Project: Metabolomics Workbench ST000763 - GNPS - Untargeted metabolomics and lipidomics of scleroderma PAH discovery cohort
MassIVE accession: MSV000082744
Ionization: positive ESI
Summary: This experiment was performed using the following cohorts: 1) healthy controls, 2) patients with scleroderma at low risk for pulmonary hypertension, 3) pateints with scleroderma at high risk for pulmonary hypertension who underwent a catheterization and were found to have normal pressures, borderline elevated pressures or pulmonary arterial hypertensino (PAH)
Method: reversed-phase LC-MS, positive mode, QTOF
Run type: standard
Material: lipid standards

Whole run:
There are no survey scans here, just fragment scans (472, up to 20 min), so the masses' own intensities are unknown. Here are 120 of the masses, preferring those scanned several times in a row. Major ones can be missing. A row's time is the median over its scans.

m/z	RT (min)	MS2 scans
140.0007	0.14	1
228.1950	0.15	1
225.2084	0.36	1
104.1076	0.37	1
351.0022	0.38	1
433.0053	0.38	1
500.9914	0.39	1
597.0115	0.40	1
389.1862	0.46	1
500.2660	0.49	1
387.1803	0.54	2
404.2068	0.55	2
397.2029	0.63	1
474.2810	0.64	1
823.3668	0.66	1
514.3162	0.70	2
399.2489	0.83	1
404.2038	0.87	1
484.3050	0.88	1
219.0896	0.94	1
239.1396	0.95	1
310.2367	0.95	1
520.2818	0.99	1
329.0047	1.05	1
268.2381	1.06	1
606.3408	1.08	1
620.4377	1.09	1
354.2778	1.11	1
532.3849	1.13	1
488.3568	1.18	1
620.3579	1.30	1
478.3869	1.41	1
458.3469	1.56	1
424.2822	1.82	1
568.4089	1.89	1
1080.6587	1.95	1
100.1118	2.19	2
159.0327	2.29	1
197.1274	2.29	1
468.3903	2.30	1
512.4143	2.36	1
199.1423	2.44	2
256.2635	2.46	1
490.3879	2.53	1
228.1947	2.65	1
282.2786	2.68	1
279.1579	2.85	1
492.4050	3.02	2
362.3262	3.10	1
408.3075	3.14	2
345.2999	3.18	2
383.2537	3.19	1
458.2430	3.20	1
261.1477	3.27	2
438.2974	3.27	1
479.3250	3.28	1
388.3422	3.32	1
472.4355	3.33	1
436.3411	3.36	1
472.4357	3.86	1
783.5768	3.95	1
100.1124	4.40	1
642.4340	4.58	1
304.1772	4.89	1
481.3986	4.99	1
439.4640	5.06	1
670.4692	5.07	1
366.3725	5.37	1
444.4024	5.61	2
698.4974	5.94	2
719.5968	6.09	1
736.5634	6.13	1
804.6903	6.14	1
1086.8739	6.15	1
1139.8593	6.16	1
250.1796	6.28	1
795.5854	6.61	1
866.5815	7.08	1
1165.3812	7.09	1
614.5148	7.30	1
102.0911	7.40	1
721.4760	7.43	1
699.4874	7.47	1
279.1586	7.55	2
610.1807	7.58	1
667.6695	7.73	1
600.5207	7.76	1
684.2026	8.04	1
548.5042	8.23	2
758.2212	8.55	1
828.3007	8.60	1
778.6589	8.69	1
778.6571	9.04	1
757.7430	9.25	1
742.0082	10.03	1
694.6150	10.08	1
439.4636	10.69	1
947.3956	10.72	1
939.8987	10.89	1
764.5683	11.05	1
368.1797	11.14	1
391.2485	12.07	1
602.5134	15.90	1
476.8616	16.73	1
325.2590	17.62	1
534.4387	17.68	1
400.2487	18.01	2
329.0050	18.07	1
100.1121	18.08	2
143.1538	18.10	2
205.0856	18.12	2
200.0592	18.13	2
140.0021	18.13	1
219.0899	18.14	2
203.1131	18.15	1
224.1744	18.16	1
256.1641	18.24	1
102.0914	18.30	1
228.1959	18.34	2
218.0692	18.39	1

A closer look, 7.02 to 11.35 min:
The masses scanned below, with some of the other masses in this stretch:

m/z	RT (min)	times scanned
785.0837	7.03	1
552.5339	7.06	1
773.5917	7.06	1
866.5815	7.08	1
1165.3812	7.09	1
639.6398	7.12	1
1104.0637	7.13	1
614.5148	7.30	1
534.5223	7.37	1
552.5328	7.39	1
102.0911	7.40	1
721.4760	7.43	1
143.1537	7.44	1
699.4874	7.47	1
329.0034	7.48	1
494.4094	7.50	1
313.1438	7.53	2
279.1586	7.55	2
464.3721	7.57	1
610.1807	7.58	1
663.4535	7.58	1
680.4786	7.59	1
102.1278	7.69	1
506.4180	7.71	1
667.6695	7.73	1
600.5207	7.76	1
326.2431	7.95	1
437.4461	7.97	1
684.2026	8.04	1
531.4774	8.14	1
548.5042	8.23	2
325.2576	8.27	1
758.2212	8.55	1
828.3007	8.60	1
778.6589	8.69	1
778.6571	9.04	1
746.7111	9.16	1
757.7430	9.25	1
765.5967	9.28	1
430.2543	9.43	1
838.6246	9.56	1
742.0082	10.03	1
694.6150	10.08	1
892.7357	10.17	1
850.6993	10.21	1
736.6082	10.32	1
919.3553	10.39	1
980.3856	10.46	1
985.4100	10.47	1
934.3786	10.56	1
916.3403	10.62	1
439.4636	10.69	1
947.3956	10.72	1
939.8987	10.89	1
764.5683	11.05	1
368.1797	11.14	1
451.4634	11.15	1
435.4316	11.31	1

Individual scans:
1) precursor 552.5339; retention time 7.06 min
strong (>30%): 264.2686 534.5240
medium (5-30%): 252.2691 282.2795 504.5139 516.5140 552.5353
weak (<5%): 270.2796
Lipid: Cer 18:1;O2/17:0 (C35H69NO3, [M+H]+).
Fragment ions: 252.2691: C17H34N+ | 264.2686: C18H34N+ | 282.2795: C18H36NO+ | 504.5139: C34H66NO+ loss of CH4O2 | 516.5140: C35H66NO+ loss of 2 H2O | 534.5240: C35H68NO2+ loss of H2O | 552.5353: precursor

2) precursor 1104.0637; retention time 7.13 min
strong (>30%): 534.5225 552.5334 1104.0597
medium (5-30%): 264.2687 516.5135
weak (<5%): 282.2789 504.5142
Appears at about the same time as scan 1, and together they fit one molecule, C35H69NO3, as [M+H]+ there and [2M+H]+ here. The ion is then C70H139N2O6+.

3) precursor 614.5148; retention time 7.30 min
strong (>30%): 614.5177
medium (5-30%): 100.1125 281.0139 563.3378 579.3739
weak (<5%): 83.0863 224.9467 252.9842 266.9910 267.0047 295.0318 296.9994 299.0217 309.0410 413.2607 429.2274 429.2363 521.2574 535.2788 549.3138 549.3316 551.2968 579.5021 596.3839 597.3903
Low-mass fragments fit 100.1125 C6H14N+, 83.0863 C6H11+.

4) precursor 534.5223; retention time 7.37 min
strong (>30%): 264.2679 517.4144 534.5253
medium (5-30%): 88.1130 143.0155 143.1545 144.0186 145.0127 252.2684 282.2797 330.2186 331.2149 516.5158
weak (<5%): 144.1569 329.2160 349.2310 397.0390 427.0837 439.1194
Ion formula C35H68NO2+; adduct and structure open.

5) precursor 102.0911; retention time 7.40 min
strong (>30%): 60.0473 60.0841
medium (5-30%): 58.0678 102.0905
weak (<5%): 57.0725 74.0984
Best ion formula, uncertain: C5H12NO+.

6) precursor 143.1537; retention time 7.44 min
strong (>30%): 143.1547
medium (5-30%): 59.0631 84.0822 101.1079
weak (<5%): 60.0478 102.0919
Likely formula C8H18N2 ([M+H]+, ion C8H19N2+).

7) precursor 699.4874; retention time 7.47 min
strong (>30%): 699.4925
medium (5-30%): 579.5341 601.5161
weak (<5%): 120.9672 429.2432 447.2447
Likely formula C37H73O8P ([M+Na]+, ion C37H73NaO8P+). (p = 0.80).
Fragment ions: 579.5341: C35H72NaO4+ | 601.5161: C37H70NaO4+ loss of H3PO4 | 699.4925: precursor

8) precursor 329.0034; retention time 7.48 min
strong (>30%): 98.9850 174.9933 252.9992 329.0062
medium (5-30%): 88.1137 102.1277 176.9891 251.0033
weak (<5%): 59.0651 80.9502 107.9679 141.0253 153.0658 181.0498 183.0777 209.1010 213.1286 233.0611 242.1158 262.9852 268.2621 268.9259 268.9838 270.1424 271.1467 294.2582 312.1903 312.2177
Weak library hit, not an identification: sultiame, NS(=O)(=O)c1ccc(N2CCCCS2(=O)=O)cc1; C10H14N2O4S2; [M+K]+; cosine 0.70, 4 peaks. Low-mass fragments fit 102.1277 C6H16N+.

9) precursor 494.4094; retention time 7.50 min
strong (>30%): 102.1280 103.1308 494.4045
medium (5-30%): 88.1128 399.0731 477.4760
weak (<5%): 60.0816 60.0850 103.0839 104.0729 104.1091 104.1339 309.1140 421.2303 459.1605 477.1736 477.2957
Low-mass fragments fit 102.1280 C6H16N+, 88.1128 C5H14N+.

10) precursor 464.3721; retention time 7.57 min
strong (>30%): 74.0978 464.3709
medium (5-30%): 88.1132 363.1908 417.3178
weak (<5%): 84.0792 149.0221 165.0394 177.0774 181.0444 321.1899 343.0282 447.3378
Best ion formula, uncertain: C28H50NO4+. A better scan would help confirm this.

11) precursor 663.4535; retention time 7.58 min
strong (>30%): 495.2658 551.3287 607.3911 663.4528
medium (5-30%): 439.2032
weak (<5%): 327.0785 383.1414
Level 2: Tris(2,4-di-tert-butylphenyl)phosphate | C42H63O4P | [M+H]+ | CC(C)(C)c1ccc(OP(=O)(Oc2ccc(C(C)(C)C)cc2C(C)(C)C)Oc2ccc(C(C)(C)C)cc2C(C)(C)C)c(C(C)(C)C)c1 Stereochemistry is not determined.
Fragment ions: 383.1414: C22H24O4P+ | 439.2032: C26H32O4P+ | 495.2658: C30H40O4P+ | 551.3287: C34H48O4P+ | 607.3911: C38H56O4P+ loss of C4H8 | 663.4528: precursor

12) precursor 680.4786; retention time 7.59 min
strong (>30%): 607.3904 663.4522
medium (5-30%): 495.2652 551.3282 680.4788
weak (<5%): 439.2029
Appears at about the same time as scan 11, and the two masses fit one molecule, C42H63O4P, as [M+H]+ there and [M+NH4]+ here. [M+NH4]+ of C42H63O4P, probably Tris(2,4-di-tert-butylphenyl)phosphate, CC(C)(C)c1ccc(OP(=O)(Oc2ccc(C(C)(C)C)cc2C(C)(C)C)Oc2ccc(C(C)(C)C)cc2C(C)(C)C)c(C(C)(C)C)c1. (p = 0.73).
Possible structures for C42H63O4P [M+NH4]+ (probability): 73% Tris(2,4-di-tert-butylphenyl)phosphate, CC(C)(C)c1ccc(OP(=O)(Oc2ccc(C(C)(C)C)cc2C(C)(C)C)Oc2ccc(C(C)(C)C)cc2C(C)(C)C)c(C(C)(C)C)c1 | 4% tris(3,5-ditert-butylphenyl) phosphate, CC(C)(C)c1cc(OP(=O)(Oc2cc(C(C)(C)C)cc(C(C)(C)C)c2)Oc2cc(C(C)(C)C)cc(C(C)(C)C)c2)cc(C(C)(C)C)c1 | 23% other
Fragment ions: 439.2029: C26H32O4P+ | 495.2652: C30H40O4P+ | 551.3282: C34H48O4P+ | 607.3904: C38H56O4P+ loss of C4H11N | 663.4522: C42H64O4P+ loss of NH3 | 680.4788: precursor

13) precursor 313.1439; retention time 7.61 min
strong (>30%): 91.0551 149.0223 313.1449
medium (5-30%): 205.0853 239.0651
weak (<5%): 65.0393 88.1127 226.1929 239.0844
[M+H]+ of C19H20O4; probably Benzyl butyl phthalate, CCCCOC(=O)c1ccccc1C(=O)OCc1ccccc1 or a near isomer. (p = 0.81).
Possible structures for C19H20O4 [M+H]+ (probability): 45% Benzyl butyl phthalate, CCCCOC(=O)c1ccccc1C(=O)OCc1ccccc1 | 55% other
Fragment ions: 91.0551: C7H7+ | 149.0223: C8H5O3+ | 205.0853: C12H13O3+ | 313.1449: precursor

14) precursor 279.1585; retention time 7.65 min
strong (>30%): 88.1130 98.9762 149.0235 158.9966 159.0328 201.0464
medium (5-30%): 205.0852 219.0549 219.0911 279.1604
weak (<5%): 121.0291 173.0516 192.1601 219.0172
Probably not a sample metabolite as such: calcium adduct ion, CaC10H27N2O4+. (p = 0.73)

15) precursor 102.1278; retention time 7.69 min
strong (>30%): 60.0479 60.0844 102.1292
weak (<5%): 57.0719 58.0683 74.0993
Best ion formula, uncertain: C6H16N+.

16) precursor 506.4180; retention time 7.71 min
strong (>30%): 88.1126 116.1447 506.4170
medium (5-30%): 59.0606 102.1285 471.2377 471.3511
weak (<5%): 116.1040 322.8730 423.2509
Formula candidates: C31H56NO4+ 0.27. Low-mass fragments fit 116.1447 C7H18N+, 102.1285 C6H16N+, 88.1126 C5H14N+, 59.0606 C2H7N2+.

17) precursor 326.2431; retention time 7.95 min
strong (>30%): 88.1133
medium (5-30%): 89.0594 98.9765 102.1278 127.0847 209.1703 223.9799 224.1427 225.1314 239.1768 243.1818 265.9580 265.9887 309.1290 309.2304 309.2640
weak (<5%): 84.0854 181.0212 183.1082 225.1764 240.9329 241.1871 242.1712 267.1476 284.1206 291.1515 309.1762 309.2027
Low-mass fragments fit 102.1278 C6H16N+, 89.0594 C4H9O2+, 88.1133 C5H14N+.

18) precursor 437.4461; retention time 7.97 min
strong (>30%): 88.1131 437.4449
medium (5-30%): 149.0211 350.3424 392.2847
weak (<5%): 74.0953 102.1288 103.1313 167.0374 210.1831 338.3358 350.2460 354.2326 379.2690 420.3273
Formula candidates: C28H57N2O+ 0.30. Low-mass fragments fit 88.1131 C5H14N+.

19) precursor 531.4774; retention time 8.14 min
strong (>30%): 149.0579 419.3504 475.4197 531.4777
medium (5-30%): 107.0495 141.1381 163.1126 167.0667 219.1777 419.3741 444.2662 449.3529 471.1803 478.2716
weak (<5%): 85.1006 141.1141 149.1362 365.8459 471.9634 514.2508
Ion formula C35H63O3+; adduct and structure open. This ion alone may not settle the call.

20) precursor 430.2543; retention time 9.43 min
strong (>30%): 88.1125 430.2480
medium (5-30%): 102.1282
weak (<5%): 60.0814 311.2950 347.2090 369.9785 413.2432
Formula candidates: C20H36N3O7+ 0.08. Low-mass fragments fit 102.1282 C6H16N+, 88.1125 C5H14N+.

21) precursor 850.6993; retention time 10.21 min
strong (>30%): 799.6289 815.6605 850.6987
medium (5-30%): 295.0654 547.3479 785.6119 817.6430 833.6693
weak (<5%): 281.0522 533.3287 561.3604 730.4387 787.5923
Precursor loses NH3 to 833.6693, H2O + NH3 to 815.6605.

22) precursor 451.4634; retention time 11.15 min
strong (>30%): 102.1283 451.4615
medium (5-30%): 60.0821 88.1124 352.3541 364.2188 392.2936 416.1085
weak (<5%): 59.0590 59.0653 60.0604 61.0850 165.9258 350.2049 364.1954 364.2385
Formula candidates: C29H59N2O+ 0.42. Low-mass fragments fit 102.1283 C6H16N+, 88.1124 C5H14N+, 60.0821 C3H10N+.

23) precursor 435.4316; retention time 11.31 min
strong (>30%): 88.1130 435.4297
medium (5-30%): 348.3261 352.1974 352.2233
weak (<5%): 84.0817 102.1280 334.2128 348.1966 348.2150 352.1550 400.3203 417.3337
Best ion formula, uncertain: C28H55N2O+. (p = 0.84).
Fragment ions: 88.1130: C5H14N+ | 348.3261: C23H42NO+ loss of C5H13N | 435.4297: precursor

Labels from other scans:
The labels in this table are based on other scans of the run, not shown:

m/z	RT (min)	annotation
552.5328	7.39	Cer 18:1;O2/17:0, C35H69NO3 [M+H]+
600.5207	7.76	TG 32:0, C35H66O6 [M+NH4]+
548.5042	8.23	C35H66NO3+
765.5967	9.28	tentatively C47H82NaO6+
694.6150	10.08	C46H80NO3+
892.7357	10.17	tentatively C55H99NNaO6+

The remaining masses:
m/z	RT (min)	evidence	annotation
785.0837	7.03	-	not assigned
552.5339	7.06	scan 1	Cer 18:1;O2/17:0, C35H69NO3 [M+H]+
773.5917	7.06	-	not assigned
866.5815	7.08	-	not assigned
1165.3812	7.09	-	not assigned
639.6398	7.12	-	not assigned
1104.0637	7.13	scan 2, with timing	probably [2M+H]+ of the molecule that gives 552.5339 (Cer 18:1;O2/17:0)
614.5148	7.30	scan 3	not assigned
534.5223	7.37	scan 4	probably C35H68NO2+
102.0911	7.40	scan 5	tentatively C5H12NO+
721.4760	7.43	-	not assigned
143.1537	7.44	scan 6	probably C8H18N2 [M+H]+
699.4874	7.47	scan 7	probably C37H73O8P [M+Na]+
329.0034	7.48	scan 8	not assigned
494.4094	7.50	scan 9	not assigned
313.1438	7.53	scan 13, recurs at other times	likely Benzyl butyl phthalate or an isomer, C19H20O4 [M+H]+, usually a lab contaminant (perhaps background, or a peak's tail)
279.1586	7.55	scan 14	probably a calcium adduct ion
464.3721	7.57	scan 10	tentatively C28H50NO4+
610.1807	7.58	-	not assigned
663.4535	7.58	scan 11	putatively Tris(2,4-di-tert-butylphenyl)phosphate, C42H63O4P [M+H]+, usually a lab contaminant
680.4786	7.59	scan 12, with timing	probably [M+NH4]+ of the molecule that gives 663.4535 (putatively Tris(2,4-di-tert-butylphenyl)phosphate), usually a lab contaminant
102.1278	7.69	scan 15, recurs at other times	tentatively C6H16N+ (perhaps background, or a peak's tail)
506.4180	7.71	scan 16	not assigned
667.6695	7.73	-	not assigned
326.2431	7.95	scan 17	not assigned
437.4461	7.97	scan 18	not assigned
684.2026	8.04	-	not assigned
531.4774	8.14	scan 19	probably C35H63O3+
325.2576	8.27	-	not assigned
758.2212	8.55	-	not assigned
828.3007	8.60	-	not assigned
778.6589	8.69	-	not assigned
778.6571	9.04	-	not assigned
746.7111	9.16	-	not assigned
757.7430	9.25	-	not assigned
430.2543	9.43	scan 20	not assigned
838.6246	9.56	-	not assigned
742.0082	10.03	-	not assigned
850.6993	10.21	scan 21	not assigned
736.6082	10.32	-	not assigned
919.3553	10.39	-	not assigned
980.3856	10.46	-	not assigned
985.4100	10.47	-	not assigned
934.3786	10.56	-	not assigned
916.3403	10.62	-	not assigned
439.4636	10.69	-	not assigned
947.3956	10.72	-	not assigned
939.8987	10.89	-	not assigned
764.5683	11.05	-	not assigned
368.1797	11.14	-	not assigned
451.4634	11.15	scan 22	not assigned
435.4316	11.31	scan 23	tentatively C28H55N2O+

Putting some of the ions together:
- At 7.06 min, 2 masses probably come from one molecule, Cer 18:1;O2/17:0 (C35H69NO3): 552.5339 [M+H]+ and 1104.0637 [2M+H]+.
- At 7.58 min, 2 masses probably come from one molecule, putatively Tris(2,4-di-tert-butylphenyl)phosphate (C42H63O4P), usually a lab contaminant: 663.4535 [M+H]+ and 680.4786 [M+NH4]+.